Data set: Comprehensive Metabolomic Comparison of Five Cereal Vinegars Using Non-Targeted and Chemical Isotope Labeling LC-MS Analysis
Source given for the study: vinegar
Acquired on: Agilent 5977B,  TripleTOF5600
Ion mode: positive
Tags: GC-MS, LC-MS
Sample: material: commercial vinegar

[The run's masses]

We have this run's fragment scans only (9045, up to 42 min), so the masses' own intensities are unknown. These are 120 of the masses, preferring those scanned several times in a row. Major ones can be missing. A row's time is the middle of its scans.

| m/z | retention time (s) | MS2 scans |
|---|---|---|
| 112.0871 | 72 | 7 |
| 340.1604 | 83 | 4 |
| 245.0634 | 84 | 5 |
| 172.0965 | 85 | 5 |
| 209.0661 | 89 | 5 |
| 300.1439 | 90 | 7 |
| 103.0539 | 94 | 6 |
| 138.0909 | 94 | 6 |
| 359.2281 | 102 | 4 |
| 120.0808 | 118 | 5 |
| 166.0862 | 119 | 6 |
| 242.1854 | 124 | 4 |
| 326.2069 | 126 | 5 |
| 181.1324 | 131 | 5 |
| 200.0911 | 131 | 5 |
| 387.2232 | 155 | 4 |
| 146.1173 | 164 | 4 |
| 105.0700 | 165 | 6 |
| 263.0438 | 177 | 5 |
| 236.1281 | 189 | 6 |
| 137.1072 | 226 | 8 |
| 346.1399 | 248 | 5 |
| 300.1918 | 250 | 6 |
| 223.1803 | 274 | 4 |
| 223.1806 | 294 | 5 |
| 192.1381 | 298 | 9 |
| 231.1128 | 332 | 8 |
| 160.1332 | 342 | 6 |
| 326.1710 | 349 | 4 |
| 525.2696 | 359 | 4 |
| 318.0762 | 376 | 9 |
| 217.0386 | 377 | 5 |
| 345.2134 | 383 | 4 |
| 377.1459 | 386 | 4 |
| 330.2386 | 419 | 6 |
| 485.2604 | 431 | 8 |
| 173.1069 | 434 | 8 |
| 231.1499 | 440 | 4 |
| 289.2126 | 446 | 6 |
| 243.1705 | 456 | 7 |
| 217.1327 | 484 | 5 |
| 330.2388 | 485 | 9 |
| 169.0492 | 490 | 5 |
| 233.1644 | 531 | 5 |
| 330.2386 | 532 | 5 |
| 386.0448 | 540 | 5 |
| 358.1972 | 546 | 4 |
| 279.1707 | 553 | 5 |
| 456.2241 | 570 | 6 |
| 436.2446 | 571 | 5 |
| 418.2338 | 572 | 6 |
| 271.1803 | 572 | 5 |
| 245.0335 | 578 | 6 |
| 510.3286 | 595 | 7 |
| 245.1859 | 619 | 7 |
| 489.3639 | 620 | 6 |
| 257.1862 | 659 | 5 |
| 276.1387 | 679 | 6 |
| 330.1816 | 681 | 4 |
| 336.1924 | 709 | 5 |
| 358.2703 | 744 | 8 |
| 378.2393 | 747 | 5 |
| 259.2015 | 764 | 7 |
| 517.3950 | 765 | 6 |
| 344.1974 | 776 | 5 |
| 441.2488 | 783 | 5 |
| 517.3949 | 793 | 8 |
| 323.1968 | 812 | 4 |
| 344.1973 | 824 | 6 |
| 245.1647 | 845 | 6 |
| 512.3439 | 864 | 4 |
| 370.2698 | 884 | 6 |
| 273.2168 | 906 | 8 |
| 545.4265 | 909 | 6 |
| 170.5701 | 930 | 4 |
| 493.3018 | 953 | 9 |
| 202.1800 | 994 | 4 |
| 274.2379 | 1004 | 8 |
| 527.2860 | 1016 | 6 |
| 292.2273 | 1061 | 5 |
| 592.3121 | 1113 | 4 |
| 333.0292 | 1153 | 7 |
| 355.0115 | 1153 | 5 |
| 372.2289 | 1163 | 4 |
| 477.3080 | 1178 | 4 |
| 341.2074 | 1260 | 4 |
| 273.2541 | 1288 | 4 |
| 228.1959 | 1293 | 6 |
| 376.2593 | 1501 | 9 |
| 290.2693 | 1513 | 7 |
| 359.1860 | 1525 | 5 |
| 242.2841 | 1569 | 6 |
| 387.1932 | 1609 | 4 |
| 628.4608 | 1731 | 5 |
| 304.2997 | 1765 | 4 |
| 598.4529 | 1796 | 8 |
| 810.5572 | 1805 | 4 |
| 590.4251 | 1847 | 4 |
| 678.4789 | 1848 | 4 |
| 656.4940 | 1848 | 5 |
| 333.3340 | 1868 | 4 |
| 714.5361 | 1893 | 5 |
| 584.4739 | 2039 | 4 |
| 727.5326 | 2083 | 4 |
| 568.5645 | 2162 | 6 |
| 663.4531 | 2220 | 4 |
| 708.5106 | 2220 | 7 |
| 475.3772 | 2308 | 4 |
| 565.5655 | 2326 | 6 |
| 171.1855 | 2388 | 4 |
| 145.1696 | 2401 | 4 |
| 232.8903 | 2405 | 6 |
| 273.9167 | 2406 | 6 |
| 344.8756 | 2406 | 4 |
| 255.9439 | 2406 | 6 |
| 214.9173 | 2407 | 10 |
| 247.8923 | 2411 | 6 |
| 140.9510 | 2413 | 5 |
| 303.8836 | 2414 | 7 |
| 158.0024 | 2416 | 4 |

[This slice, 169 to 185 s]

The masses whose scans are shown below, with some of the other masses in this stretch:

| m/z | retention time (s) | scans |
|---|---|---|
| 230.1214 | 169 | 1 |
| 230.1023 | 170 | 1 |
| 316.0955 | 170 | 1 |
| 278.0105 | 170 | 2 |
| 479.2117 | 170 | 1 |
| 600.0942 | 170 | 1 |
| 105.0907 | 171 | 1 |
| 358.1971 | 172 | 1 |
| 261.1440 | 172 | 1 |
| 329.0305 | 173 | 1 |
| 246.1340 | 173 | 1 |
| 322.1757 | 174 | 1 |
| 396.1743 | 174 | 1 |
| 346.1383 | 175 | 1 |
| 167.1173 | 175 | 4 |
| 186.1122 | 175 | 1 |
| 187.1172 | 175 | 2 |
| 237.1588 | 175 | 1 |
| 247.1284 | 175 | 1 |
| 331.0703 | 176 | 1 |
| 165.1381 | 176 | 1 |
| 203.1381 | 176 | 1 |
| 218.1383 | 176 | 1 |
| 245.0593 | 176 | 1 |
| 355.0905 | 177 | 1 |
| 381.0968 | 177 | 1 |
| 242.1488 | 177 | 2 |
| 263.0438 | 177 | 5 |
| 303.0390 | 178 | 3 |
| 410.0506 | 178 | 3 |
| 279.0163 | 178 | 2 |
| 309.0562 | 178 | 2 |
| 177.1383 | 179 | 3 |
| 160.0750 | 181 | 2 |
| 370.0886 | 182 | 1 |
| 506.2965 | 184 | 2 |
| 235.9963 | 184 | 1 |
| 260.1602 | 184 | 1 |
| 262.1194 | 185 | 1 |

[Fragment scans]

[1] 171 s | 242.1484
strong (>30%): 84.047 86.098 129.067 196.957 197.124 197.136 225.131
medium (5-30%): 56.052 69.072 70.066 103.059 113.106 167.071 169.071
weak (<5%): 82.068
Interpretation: Best ion formula, uncertain: C11H20N3O3+. This scan alone may not settle the call. Some main peaks are unassigned, so the spectrum may be mixed.

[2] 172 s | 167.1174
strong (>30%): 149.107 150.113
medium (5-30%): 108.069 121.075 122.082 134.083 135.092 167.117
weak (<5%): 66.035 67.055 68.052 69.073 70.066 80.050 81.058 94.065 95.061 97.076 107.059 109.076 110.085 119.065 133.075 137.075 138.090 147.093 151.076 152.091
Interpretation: Ion C9H15N2O+, likely [M+H]+ of C9H14N2O; structure open. This scan alone may not settle the call.
Peak formulas, by exact mass: m/z 167.117 C9H15N2O+ (precursor) | m/z 149.107 C9H13N2+ loss of H2O | m/z 135.092 C8H11N2+ loss of CH4O

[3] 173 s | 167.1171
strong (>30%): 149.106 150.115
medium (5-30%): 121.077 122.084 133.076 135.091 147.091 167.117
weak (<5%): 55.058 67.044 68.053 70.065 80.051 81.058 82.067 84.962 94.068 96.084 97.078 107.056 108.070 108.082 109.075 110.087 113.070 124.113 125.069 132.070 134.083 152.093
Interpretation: Best ion formula, uncertain: C9H15N2O+. This scan alone may not settle the call.

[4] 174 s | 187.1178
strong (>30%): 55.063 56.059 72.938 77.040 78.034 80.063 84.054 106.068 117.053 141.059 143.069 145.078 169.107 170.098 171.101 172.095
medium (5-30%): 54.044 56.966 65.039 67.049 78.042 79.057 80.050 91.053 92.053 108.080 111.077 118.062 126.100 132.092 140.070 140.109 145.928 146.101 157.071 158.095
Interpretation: Mass differences fit H2O to 169.107. By mass alone: 80.050 C5H6N+.

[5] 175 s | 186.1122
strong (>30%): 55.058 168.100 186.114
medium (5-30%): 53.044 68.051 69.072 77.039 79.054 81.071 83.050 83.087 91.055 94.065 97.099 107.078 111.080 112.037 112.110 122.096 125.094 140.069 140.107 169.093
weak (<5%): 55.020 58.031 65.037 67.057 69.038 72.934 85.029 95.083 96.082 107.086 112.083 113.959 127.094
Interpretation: Ion C9H16NO3+, likely [M+H]+ of C9H15NO3; structure open.

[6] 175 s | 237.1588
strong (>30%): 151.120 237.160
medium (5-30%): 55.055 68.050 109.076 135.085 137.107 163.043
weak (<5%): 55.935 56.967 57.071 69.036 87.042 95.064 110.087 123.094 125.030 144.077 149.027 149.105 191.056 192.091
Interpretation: Best ion formula, uncertain: C13H21N2O2+.

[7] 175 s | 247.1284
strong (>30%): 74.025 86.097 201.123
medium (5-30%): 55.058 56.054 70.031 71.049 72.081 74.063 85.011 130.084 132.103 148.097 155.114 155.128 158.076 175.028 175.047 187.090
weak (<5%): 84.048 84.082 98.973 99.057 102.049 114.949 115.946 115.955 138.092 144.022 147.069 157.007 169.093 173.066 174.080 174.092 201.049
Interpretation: Ion C10H19N2O5+, likely [M+H]+ of C10H18N2O5; structure open. Likely class: Carboxylic acids and derivatives.
Peak formulas, by exact mass: m/z 201.123 C9H17N2O3+ loss of CH2O2 | m/z 148.097 C6H14NO3+ loss of C4H5NO2 | m/z 132.103 C6H14NO2+ | m/z 86.097 C5H12N+ | m/z 84.082 C5H10N+ | m/z 72.081 C4H10N+ | m/z 71.049 C4H7O+
Candidates for C10H18N2O5 [M+H]+, with the chance of each: Asp-Ile, CCC(C)C(NC(=O)C(N)CC(=O)O)C(=O)O 15% | beta-Aspartylleucine, CC(C)CC(NC(=O)CC(N)C(=O)O)C(=O)O 10% | Leu-Asp, CC(C)CC(N)C(=O)NC(CC(=O)O)C(=O)O 4% | something else 71%

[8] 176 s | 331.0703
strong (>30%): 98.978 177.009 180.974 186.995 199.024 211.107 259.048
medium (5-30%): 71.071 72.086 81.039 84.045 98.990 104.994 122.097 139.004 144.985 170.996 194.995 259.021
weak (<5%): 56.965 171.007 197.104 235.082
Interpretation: By mass alone: 122.097 C8H12N+, 84.045 C4H6NO+. Candidate ion formulas, none certain: C11H15N4O6S+, score 0.25.

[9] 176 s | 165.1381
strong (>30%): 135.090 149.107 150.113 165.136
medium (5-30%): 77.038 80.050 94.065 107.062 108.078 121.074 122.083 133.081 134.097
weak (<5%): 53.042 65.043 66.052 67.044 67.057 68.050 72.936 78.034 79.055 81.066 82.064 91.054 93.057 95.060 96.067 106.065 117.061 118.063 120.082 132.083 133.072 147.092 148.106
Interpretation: Ion C10H17N2+, likely [M+H]+ of C10H16N2; structure open. Some main peaks are unassigned, so the spectrum may be mixed.

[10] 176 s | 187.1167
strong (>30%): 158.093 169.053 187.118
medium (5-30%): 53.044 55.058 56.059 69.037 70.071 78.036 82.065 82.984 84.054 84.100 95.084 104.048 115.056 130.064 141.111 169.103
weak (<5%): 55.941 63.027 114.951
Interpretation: Best ion formula, uncertain: C9H16NO3+. The selected precursor is its M+1 isotope peak.

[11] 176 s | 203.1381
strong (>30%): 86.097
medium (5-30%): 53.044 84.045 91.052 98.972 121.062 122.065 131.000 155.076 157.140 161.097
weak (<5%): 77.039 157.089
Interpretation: Best ion formula, uncertain: C9H19N2O3+. This scan alone may not settle the call.

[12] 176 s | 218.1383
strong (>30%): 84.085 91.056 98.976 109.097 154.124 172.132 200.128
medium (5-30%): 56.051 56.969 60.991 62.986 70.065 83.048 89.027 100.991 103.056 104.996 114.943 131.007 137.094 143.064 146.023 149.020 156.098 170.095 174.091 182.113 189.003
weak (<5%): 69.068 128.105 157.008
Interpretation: Mass differences fit H2O to 200.128. By mass alone: 70.065 C4H8N+.

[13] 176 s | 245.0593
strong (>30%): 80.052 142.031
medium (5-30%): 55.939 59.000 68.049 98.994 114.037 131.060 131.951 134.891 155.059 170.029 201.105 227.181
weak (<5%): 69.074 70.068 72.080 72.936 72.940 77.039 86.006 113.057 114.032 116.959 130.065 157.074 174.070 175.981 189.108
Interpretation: Ion C9H13N2O4S+, likely [M+H]+ of C9H12N2O4S; structure open. This scan alone may not settle the call.
Peak formulas, by exact mass: m/z 142.031 C6H8NOS+ | m/z 131.060 C8H7N2+ | m/z 114.037 C5H8NS+ | m/z 86.006 C3H4NS+ | m/z 68.049 C4H6N+
Candidates for C9H12N2O4S [M+H]+, with the chance of each: O=C(O)CNC(=O)C1CSC2CCC(=O)N21 (in silico) 8% | O=C(O)CNC(=O)C12CCC(=O)N1CCS2 (in silico) 4% | something else 88%

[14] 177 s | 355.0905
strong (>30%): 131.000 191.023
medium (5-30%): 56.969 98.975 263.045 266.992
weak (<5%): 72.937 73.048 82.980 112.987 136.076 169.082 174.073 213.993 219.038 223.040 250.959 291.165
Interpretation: Candidate ion formulas, none certain: C11H20N2O9P+, score 0.12.

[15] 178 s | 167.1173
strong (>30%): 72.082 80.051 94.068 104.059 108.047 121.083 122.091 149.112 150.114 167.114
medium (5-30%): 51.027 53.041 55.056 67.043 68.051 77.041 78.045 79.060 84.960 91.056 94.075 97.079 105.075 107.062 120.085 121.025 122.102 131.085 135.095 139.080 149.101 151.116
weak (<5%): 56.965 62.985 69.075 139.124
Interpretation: Best ion formula, uncertain: C9H15N2O+. The call may need more than this one scan. Some main peaks are unassigned, so the spectrum may be mixed.

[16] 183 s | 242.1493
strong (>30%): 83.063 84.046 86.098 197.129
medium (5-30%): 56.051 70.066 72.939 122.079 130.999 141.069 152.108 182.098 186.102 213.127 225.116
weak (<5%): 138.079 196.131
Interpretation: The ion is C11H20N3O3+. This scan alone may not settle the call. Some main peaks are unassigned, so the spectrum may be mixed.

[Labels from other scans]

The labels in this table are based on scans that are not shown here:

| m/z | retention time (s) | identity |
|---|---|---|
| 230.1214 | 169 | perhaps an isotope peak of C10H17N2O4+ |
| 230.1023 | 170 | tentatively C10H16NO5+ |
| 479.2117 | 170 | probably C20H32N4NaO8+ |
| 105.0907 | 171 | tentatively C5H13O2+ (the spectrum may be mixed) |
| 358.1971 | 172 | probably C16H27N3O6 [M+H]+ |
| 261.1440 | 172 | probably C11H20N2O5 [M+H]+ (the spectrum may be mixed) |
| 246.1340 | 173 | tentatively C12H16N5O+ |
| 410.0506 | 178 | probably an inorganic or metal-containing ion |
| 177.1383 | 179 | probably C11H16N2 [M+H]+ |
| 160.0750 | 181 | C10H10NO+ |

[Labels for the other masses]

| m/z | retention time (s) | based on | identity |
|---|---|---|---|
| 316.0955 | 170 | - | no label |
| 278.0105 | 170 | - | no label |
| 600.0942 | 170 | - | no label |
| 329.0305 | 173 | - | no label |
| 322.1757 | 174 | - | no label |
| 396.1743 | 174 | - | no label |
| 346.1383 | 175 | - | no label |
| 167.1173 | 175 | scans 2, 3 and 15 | probably C9H14N2O [M+H]+ |
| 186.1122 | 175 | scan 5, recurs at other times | probably C9H15NO3 [M+H]+ (perhaps background, or a peak's tail) |
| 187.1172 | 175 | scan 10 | perhaps an isotope peak of C9H16NO3+ |
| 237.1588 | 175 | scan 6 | tentatively C13H21N2O2+ |
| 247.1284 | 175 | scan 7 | probably C10H18N2O5 [M+H]+ |
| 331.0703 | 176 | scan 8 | no label |
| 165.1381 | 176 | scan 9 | probably C10H16N2 [M+H]+ (the spectrum may be mixed) |
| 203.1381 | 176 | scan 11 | tentatively C9H19N2O3+ |
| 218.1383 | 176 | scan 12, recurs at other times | no label (perhaps background, or a peak's tail) |
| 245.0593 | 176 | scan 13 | probably C9H12N2O4S [M+H]+ |
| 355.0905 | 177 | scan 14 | no label |
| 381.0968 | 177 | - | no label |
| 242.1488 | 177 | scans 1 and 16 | tentatively C11H20N3O3+ (the spectrum may be mixed) |
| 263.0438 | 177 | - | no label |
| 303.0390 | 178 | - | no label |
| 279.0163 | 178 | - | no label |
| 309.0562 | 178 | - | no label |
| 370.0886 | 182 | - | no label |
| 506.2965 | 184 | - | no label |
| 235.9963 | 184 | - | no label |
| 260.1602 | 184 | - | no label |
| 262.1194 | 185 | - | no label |